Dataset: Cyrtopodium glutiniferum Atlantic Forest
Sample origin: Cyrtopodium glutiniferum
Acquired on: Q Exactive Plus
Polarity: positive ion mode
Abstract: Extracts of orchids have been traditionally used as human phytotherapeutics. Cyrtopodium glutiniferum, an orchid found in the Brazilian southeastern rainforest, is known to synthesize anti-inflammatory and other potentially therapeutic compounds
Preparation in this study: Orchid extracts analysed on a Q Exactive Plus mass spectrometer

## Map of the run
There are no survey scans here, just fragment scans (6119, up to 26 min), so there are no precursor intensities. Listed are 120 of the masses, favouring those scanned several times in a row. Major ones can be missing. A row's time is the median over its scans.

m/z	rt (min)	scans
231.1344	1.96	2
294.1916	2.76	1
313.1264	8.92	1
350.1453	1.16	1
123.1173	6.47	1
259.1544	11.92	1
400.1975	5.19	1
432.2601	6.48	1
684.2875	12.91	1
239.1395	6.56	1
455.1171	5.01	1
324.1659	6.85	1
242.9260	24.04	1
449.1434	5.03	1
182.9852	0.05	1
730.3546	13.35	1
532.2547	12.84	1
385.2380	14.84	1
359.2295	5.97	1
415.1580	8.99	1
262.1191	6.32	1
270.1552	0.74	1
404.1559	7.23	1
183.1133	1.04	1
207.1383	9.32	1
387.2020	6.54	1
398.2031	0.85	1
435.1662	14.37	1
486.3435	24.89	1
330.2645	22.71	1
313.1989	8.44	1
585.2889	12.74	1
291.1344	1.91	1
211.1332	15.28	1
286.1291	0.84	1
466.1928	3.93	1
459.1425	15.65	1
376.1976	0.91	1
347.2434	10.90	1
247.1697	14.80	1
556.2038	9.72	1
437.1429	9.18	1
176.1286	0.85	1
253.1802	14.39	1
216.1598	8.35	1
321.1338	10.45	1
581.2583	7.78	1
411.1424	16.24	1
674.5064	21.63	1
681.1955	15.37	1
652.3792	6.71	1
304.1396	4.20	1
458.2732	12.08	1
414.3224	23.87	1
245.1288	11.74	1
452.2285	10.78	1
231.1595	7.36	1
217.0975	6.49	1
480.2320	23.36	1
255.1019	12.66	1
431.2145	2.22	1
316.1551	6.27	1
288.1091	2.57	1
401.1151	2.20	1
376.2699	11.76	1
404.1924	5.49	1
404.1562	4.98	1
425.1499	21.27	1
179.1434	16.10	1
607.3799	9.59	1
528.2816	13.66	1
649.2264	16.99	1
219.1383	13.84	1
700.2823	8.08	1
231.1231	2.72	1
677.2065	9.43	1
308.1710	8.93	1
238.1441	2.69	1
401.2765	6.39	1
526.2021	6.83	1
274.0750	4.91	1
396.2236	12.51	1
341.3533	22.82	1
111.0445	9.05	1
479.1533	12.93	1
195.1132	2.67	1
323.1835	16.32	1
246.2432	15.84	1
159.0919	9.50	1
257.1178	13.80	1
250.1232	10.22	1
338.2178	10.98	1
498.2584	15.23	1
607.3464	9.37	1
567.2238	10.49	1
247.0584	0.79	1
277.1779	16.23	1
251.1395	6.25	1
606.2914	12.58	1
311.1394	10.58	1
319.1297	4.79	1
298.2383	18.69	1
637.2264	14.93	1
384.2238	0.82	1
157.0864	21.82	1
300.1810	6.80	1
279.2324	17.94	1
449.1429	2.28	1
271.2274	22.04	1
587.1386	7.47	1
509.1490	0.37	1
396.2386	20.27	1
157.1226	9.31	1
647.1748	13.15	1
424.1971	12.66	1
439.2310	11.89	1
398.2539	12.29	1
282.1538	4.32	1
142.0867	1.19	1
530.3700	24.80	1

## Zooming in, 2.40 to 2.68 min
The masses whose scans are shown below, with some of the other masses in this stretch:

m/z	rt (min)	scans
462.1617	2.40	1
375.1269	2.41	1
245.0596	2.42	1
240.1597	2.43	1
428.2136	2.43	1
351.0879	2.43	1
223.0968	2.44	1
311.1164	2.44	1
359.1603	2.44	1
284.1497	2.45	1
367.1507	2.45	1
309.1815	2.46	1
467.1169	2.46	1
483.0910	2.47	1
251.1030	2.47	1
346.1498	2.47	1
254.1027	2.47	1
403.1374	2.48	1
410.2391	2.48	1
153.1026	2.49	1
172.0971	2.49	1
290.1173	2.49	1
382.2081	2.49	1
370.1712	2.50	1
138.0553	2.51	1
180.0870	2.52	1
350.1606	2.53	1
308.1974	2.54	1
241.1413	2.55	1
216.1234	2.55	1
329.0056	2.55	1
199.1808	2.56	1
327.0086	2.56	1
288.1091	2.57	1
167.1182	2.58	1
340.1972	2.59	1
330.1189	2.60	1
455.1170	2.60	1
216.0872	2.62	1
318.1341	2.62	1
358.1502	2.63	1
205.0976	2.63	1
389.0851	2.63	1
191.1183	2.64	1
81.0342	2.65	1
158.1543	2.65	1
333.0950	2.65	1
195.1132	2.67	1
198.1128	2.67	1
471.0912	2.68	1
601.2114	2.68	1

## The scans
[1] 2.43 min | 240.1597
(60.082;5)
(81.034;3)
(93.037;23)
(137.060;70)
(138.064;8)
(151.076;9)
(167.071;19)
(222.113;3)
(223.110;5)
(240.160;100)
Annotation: Ion formula probably C13H22NO3+.
Peak assignments: 60.082 = C3H10N+ loss of C10H12O3 | 81.034 = C5H5O+ loss of C8H17NO2 | 137.060 = C8H9O2+ loss of C5H13NO | 151.076 = C9H11O2+ loss of C4H11NO | 167.071 = C9H11O3+ loss of C4H11N | 240.160 = C13H22NO3+ (precursor)

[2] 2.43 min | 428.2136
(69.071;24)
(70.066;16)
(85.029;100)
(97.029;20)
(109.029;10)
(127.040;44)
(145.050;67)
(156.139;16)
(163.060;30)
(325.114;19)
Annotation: Likely formula C17H30O11 ([M+NH4]+, ion C17H34NO11+). Likely class: Fatty Acyls.
Structure candidates for C17H30O11 [M+NH4]+, most likely first: 35% CC(C)=CCOC1OC(COC2OC(CO)C(O)C(O)C2O)C(O)C(O)C1O | 3% Lentztrehalose B, CC(C)=CCOC1C(CO)OC(OC2OC(CO)C(O)C(O)C2O)C(O)C1O | 62% not listed
Peak assignments: 69.071 = C5H9+ | 85.029 = C4H5O2+ | 97.029 = C5H5O2+ | 109.029 = C6H5O2+ | 127.040 = C6H7O3+ | 145.050 = C6H9O4+ | 156.139 = C9H18NO+ | 163.060 = C6H11O5+

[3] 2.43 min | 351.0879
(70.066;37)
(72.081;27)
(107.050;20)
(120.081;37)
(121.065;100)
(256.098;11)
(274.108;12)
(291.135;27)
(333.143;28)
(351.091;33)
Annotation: Small ions: 121.065 C8H9O+, 120.081 C8H10N+, 107.050 C7H7O+, 72.081 C4H10N+, 70.066 C4H8N+. Commonly read as 120.081 (phenylalanine immonium), 70.066 (proline immonium), though other structures fit. No formula scored well. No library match.

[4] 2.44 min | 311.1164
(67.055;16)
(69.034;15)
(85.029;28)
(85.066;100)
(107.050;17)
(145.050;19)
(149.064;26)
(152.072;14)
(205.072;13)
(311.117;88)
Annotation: Mass differences fit C6H10O5 to 149.064. Small ions: 152.072 C8H10NO2+, 145.050 C6H9O4+, 107.050 C7H7O+, 85.066 C5H9O+, 85.029 C4H5O2+, 69.034 C4H5O+. No formula scored well. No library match.

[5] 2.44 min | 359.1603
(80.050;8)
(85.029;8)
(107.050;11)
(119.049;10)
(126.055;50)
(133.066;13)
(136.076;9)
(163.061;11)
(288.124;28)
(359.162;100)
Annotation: Small ions: 136.076 C8H10NO+, 126.055 C6H8NO2+, 119.049 C8H7O+, 107.050 C7H7O+, 85.029 C4H5O2+, 80.050 C5H6N+. Commonly read as 136.076 (tyrosine immonium), though other structures fit. Ranked ion formulas (unconfirmed): C19H23N2O5+, score 0.37. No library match.

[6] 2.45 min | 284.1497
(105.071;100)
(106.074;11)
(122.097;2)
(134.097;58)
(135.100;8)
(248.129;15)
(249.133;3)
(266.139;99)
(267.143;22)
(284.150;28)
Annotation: Likely formula C14H21NO5 ([M+H]+, ion C14H22NO5+).
Structure candidates for C14H21NO5 [M+H]+, most likely first: 11% 3,4,5,6-tetrahydroxy-2-(2-phenylethylamino)hexanal, O=CC(NCCc1ccccc1)C(O)C(O)C(O)CO | 5% OCC1OC(O)(CNCCc2ccccc2)C(O)C1O (in silico) | 5% OC1COC(O)(CNCCc2ccccc2)C(O)C1O (in silico) | 3% OCC1(O)OC(CNCCc2ccccc2)C(O)C1O | 76% not listed
Peak assignments: 105.071 = C8H9+ loss of C6H13NO5 | 134.097 = C9H12N+ loss of C5H10O5 | 248.129 = C14H18NO3+ loss of 2 H2O | 266.139 = C14H20NO4+ loss of H2O | 284.150 = C14H22NO5+ (precursor)

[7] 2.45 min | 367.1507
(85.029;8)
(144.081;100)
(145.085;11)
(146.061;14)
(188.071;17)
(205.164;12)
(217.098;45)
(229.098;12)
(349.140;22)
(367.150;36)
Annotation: Likely formula C17H22N2O7 ([M+H]+, ion C17H23N2O7+).
Peak assignments: 85.029 = C4H5O2+ | 144.081 = C10H10N+ | 146.061 = C9H8NO+ | 188.071 = C11H10NO2+ loss of C6H13NO5 | 217.098 = C12H13N2O2+ loss of C5H10O5 | 229.098 = C13H13N2O2+ loss of C4H10O5 | 367.150 = C17H23N2O7+ (precursor)

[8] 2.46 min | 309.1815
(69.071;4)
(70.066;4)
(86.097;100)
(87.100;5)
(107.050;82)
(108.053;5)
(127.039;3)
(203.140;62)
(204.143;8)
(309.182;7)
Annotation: Likely formula C16H24N2O4 ([M+H]+, ion C16H25N2O4+). Likely class: Carboxylic acids and derivatives.
Peak assignments: 69.071 = C5H9+ | 70.066 = C4H8N+ | 86.097 = C5H12N+ | 107.050 = C7H7O+ | 203.140 = C9H19N2O3+ loss of C7H6O | 309.182 = C16H25N2O4+ (precursor)

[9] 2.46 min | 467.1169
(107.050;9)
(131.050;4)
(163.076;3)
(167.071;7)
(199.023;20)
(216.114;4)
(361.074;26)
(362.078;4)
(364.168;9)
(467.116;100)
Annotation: Small ions: 107.050 C7H7O+. No formula scored well. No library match.

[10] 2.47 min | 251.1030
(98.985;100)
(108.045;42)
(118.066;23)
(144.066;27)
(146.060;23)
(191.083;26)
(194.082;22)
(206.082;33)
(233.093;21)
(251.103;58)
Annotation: Ion formula probably C12H15N2O4+.
Peak assignments: 108.045 = C6H6NO+ loss of C6H9NO3 | 118.066 = C8H8N+ loss of C4H7NO4 | 144.066 = C6H10NO3+ loss of C6H5NO | 146.060 = C9H8NO+ loss of C3H7NO3 | 191.083 = C10H11N2O2+ loss of C2H4O2 | 194.082 = C10H12NO3+ loss of C2H3NO | 206.082 = C11H12NO3+ loss of CH3NO | 233.093 = C12H13N2O3+ loss of H2O | 251.103 = C12H15N2O4+ (precursor)

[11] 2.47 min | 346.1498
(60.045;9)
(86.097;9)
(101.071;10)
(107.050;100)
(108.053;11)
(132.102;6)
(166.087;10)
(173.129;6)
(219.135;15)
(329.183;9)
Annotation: Likely formula C15H20O8 ([M+NH4]+, ion C15H24NO8+).
Structure candidates for C15H20O8 [M+NH4]+, most likely first: 11% Salicin, 6'-acetate, CC(=O)OCC1OC(Oc2ccccc2CO)C(O)C(O)C1O | 89% not listed
Peak assignments: 107.050 = C7H7O+ | 166.087 = C9H12NO2+ loss of C6H12O6

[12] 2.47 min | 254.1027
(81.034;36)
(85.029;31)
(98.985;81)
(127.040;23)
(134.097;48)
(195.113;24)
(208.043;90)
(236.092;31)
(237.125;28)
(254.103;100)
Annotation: Composition C12H16NO5+; not identified further.
Peak assignments: 81.034 = C5H5O+ loss of C7H11NO4 | 85.029 = C4H5O2+ loss of C8H11NO3 | 127.040 = C6H7O3+ loss of C6H9NO2 | 134.097 = C9H12N+ loss of C3H4O5 | 236.092 = C12H14NO4+ loss of H2O | 254.103 = C12H16NO5+ (precursor)

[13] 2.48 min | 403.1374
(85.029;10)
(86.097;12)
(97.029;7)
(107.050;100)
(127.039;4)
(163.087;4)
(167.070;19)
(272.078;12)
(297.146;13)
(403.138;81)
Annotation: Small ions: 107.050 C7H7O+, 97.029 C5H5O2+, 86.097 C5H12N+, 85.029 C4H5O2+. No formula scored well. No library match.

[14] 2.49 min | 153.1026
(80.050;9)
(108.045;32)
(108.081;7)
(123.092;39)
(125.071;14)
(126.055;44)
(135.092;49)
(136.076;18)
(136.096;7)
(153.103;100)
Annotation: Ion formula probably C8H13N2O+.
Peak assignments: 80.050 = C5H6N+ loss of C3H7NO | 108.045 = C6H6NO+ loss of C2H7N | 108.081 = C7H10N+ loss of CH3NO | 123.092 = C7H11N2+ loss of CH2O | 125.071 = C6H9N2O+ loss of C2H4 | 135.092 = C8H11N2+ loss of H2O | 136.076 = C8H10NO+ loss of NH3 | 153.103 = C8H13N2O+ (precursor)

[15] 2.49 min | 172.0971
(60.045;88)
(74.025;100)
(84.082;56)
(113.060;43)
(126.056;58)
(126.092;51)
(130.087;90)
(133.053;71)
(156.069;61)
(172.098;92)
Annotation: Likely formula C8H13NO3 ([M+H]+, ion C8H14NO3+). This scan alone may not settle the call.
Peak assignments: 60.045 = C2H6NO+ loss of C6H8O2 | 74.025 = C2H4NO2+ loss of C6H10O | 84.082 = C5H10N+ loss of C3H4O3 | 113.060 = C6H9O2+ loss of C2H5NO | 126.056 = C6H8NO2+ loss of C2H6O | 126.092 = C7H12NO+ loss of CH2O2 | 130.087 = C6H12NO2+ loss of C2H2O | 172.098 = C8H14NO3+ (precursor)

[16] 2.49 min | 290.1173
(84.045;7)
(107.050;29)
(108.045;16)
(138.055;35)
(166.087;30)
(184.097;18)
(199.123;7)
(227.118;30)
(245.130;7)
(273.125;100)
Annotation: Small ions: 138.055 C7H8NO2+, 108.045 C6H6NO+, 107.050 C7H7O+, 84.045 C4H6NO+. No formula scored well. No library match.

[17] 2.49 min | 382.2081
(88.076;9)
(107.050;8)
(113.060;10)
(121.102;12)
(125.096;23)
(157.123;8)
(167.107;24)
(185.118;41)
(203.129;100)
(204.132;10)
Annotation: Likely formula C16H28O9 ([M+NH4]+, ion C16H32NO9+).
Peak assignments: 107.050 = C7H7O+ | 113.060 = C6H9O2+ | 121.102 = C9H13+ | 125.096 = C8H13O+ | 157.123 = C9H17O2+ | 167.107 = C10H15O2+ | 185.118 = C10H17O3+ loss of C6H15NO6 | 203.129 = C10H19O4+ loss of C6H13NO5

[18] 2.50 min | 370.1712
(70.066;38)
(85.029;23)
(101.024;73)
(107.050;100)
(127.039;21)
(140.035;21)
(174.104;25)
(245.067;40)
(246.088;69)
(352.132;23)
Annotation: Small ions: 174.104 C10H12N3+, 140.035 C6H6NO3+, 127.039 C6H7O3+, 107.050 C7H7O+, 101.024 C4H5O3+, 85.029 C4H5O2+, 70.066 C4H8N+. Commonly read as 70.066 (proline immonium), though other structures fit. No formula scored well. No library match.

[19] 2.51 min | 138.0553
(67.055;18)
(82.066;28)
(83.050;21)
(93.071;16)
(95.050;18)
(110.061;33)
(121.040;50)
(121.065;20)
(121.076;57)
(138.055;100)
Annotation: Ion formula probably C7H8NO2+.
Peak assignments: 67.055 = C5H7+ loss of C2HNO2 | 82.066 = C5H8N+ loss of C2O2 | 83.050 = C5H7O+ loss of C2HNO | 95.050 = C6H7O+ loss of HNCO | 110.061 = C6H8NO+ loss of CO | 138.055 = C7H8NO2+ (precursor)

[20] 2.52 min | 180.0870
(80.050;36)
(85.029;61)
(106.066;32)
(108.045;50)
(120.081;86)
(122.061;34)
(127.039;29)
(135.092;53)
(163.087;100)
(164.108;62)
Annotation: Ion formula probably C6H14NO5+. Much of the strong signal is not assigned to this ion.

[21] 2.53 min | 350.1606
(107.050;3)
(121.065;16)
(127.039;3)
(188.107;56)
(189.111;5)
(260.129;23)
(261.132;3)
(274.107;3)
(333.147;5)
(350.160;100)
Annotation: Mass differences fit C6H10O5 to 188.107. Small ions: 121.065 C8H9O+, 107.050 C7H7O+. No formula scored well. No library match.

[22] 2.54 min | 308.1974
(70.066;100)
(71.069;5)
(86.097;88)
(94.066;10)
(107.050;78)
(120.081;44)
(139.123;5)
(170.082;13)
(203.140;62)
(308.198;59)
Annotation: Ion formula probably C16H26N3O3+.
Peak assignments: 70.066 = C4H8N+ | 86.097 = C5H12N+ | 94.066 = C6H8N+ | 107.050 = C7H7O+ | 120.081 = C8H10N+ loss of C8H16N2O3 | 170.082 = C8H12NO3+ loss of C8H14N2 | 203.140 = C9H19N2O3+ loss of C7H7N | 308.198 = C16H26N3O3+ (precursor)

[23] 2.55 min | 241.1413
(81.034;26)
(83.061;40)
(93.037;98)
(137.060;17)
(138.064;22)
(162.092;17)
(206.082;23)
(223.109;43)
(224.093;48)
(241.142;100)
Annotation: Small ions: 83.061 C4H7N2+. No formula scored well. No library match.

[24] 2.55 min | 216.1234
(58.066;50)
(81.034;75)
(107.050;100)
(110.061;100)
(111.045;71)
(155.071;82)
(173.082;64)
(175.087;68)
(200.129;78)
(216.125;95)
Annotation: Composition C10H18NO4+; not identified further.
Peak assignments: 58.066 = C3H8N+ loss of C7H10O4 | 81.034 = C5H5O+ loss of C5H13NO3 | 107.050 = C7H7O+ | 110.061 = C6H8NO+ loss of C4H10O3 | 111.045 = C6H7O2+ loss of C4H11NO2 | 155.071 = C8H11O3+ loss of C2H7NO | 173.082 = C8H13O4+ loss of C2H5N | 216.125 = C10H18NO4+ (precursor)

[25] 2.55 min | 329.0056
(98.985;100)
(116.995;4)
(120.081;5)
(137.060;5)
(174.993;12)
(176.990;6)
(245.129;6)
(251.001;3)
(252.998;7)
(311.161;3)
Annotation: Ion formula probably C9H19Cl3O4P+. What was isolated is the M+2 isotope of that ion.

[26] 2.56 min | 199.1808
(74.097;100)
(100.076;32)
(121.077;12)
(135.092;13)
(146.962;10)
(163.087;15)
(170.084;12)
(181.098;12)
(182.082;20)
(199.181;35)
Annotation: Likely formula C11H22N2O ([M+H]+, ion C11H23N2O+).
Structure candidates for C11H22N2O [M+H]+, most likely first: 16% 3-cyclohexyl-1,1-diethylurea, CCN(CC)C(=O)NC1CCCCC1 | 5% 3-(cyclopentylmethyl)-1,1-diethylurea, CCN(CC)C(=O)NCC1CCCC1 | 79% not listed
Peak assignments: 74.097 = C4H12N+ loss of C7H11NO | 100.076 = C5H10NO+ loss of C6H13N | 199.181 = C11H23N2O+ (precursor)

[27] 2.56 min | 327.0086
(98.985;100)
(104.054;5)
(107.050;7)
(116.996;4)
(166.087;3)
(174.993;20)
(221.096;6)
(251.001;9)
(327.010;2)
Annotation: Ion formula probably C9H19Cl3O4P+.

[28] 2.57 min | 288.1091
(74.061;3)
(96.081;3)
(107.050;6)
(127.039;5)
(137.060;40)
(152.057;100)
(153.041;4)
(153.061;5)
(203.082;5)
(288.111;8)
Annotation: Small ions: 127.039 C6H7O3+, 107.050 C7H7O+. Ranked ion formulas (unconfirmed): C13H22NO2S2+, score 0.35. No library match.

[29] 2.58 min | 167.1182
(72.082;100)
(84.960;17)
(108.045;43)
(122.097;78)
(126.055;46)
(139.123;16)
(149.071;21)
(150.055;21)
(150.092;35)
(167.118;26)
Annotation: Likely formula C9H14N2O ([M+H]+, ion C9H15N2O+).
Peak assignments: 72.082 = C4H10N+ loss of C5H5NO | 108.045 = C6H6NO+ loss of C3H9N | 122.097 = C8H12N+ loss of CH3NO | 139.123 = C8H15N2+ loss of CO | 150.092 = C9H12NO+ loss of NH3 | 167.118 = C9H15N2O+ (precursor)

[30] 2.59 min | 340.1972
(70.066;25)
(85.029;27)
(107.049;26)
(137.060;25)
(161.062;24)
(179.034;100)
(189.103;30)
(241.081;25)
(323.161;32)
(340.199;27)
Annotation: Small ions: 107.049 C7H7O+, 85.029 C4H5O2+, 70.066 C4H8N+. Commonly read as 70.066 (proline immonium), though other structures fit. No formula scored well. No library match.

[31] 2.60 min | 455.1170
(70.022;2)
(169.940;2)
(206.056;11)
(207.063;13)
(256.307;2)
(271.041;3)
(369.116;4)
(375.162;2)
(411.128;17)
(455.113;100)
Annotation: Mass differences fit CO2 to 411.128, SO3 to 375.162. No formula scored well. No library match.

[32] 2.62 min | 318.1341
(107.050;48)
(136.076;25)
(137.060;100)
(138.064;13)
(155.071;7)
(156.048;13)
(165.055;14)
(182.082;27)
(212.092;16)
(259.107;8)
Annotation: Ranked ion formulas (unconfirmed): C17H20NO5+, score 0.92. If right, neutral C17H19NO5, [M+H]+. Under C17H20NO5+: peaks explained: 212.092 C10H14NO4+, 182.082 C9H12NO3+, 165.055 C9H9O3+, 155.071 C8H11O3+, 137.060 C8H9O2+, 136.076 C8H10NO+, 107.050 C7H7O+. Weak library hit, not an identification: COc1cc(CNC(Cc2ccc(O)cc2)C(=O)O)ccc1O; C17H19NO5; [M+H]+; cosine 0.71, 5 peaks.

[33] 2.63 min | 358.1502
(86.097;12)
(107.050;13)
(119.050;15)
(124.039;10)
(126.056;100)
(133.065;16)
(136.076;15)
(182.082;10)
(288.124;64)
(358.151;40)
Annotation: Ion formula probably C16H24NO8+.
Structure candidates for C16H23NO8 [M+H]+, most likely first: 18% Bakankoside, C=CC1C(OC2OC(CO)C(O)C(O)C2O)OC=C2C(=O)NCCC21 | 82% not listed
Peak assignments: 86.097 = C5H12N+ | 107.050 = C7H7O+ | 119.050 = C8H7O+ | 124.039 = C6H6NO2+ | 126.056 = C6H8NO2+ | 133.065 = C9H9O+ | 136.076 = C8H10NO+ | 182.082 = C9H12NO3+ loss of C7H12O5 | 358.151 = C16H24NO8+ (precursor)

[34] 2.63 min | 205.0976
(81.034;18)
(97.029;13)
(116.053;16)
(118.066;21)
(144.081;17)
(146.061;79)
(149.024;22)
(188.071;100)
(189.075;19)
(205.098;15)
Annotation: C11H12N2O2, [M+H]+: Tryptophan or an isomer (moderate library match). NC(Cc1c[nH]c2ccccc12)C(=O)O Alternative with the same formula: O=C(O)CNCc1c[nH]c2ccccc12. Class: Organoheterocyclic compounds > Indoles and derivatives.
Peak assignments: 118.066 = C8H8N+ loss of C3H5NO2 | 144.081 = C10H10N+ loss of CH3NO2 | 146.061 = C9H8NO+ loss of C2H5NO | 188.071 = C11H10NO2+ loss of NH3 | 205.098 = C11H13N2O2+ (precursor)

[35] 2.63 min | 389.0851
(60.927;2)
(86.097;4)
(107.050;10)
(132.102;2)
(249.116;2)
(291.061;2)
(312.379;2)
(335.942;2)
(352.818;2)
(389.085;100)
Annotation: Small ions: 132.102 C6H14NO2+, 107.050 C7H7O+, 86.097 C5H12N+. Commonly read as 86.097 (leucine or isoleucine immonium), though other structures fit. No formula scored well. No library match.

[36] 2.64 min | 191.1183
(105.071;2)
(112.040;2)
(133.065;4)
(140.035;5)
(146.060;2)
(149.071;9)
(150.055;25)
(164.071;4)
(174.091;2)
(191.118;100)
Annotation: Ion formula probably C11H15N2O+.

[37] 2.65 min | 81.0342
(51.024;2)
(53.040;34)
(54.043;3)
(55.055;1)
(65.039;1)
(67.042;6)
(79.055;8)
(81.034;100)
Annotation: Ion formula probably C5H5O+.
Peak assignments: 51.024 = C4H3+ loss of CH2O | 53.040 = C4H5+ loss of CO | 81.034 = C5H5O+ (precursor)

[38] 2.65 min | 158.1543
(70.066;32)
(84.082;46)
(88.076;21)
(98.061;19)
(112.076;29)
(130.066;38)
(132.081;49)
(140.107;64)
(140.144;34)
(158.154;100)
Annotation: Likely formula C9H19NO ([M+H]+, ion C9H20NO+).

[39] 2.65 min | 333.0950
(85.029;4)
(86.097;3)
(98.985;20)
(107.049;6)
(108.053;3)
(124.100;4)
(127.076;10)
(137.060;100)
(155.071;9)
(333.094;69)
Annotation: Ion formula probably C15H18NaO7+.
Peak assignments: 85.029 = C4H5O2+ | 107.049 = C7H7O+ | 127.076 = C7H11O2+ | 137.060 = C8H9O2+ loss of C7H9NaO5 | 155.071 = C8H11O3+ loss of C7H7NaO4 | 333.094 = C15H18NaO7+ (precursor)

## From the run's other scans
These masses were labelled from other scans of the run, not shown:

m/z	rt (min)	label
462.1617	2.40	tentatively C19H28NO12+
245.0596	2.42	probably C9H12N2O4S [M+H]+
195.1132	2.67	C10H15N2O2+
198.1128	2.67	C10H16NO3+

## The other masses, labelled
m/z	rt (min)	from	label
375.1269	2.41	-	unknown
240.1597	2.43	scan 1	tentatively C13H22NO3+
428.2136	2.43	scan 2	probably C17H30O11 [M+NH4]+
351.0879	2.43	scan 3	unknown
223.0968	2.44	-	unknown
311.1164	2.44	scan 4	unknown
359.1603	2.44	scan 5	unknown
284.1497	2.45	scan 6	probably C14H21NO5 [M+H]+
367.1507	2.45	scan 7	probably C17H22N2O7 [M+H]+
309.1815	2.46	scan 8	probably C16H24N2O4 [M+H]+
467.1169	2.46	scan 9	unknown
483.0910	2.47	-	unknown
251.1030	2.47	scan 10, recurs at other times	tentatively C12H15N2O4+ (perhaps background, or a peak's tail)
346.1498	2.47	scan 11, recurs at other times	probably C15H20O8 [M+NH4]+ (perhaps background, or a peak's tail)
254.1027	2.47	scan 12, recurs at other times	C12H16NO5+ (perhaps background, or a peak's tail)
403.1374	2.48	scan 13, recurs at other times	unknown (perhaps background, or a peak's tail)
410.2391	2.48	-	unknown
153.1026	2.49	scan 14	tentatively C8H13N2O+
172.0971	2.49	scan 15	probably C8H13NO3 [M+H]+
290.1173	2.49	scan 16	unknown
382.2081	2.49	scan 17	probably C16H28O9 [M+NH4]+
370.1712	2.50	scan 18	unknown
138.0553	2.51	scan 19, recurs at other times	tentatively C7H8NO2+ (perhaps background, or a peak's tail)
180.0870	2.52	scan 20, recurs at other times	tentatively C6H14NO5+ (the spectrum may be mixed) (perhaps background, or a peak's tail)
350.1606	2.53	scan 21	unknown
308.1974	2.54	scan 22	tentatively C16H26N3O3+
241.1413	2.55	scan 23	unknown
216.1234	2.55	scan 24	C10H18NO4+
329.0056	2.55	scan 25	perhaps an isotope peak of C9H19Cl3O4P+
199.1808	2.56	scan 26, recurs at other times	probably C11H22N2O [M+H]+ (perhaps background, or a peak's tail)
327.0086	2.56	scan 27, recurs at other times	tentatively C9H19Cl3O4P+ (perhaps background, or a peak's tail)
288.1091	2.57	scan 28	unknown
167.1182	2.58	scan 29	probably C9H14N2O [M+H]+
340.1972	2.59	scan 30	unknown
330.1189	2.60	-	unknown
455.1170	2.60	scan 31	unknown
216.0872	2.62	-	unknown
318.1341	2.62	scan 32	unknown
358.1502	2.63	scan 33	tentatively C16H24NO8+
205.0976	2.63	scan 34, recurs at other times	tentatively Tryptophan or an isomer, C11H12N2O2 [M+H]+ (perhaps background, or a peak's tail)
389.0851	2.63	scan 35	unknown
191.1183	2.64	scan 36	tentatively C11H15N2O+
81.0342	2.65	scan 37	tentatively C5H5O+
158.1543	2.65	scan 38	probably C9H19NO [M+H]+
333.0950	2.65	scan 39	tentatively C15H18NaO7+
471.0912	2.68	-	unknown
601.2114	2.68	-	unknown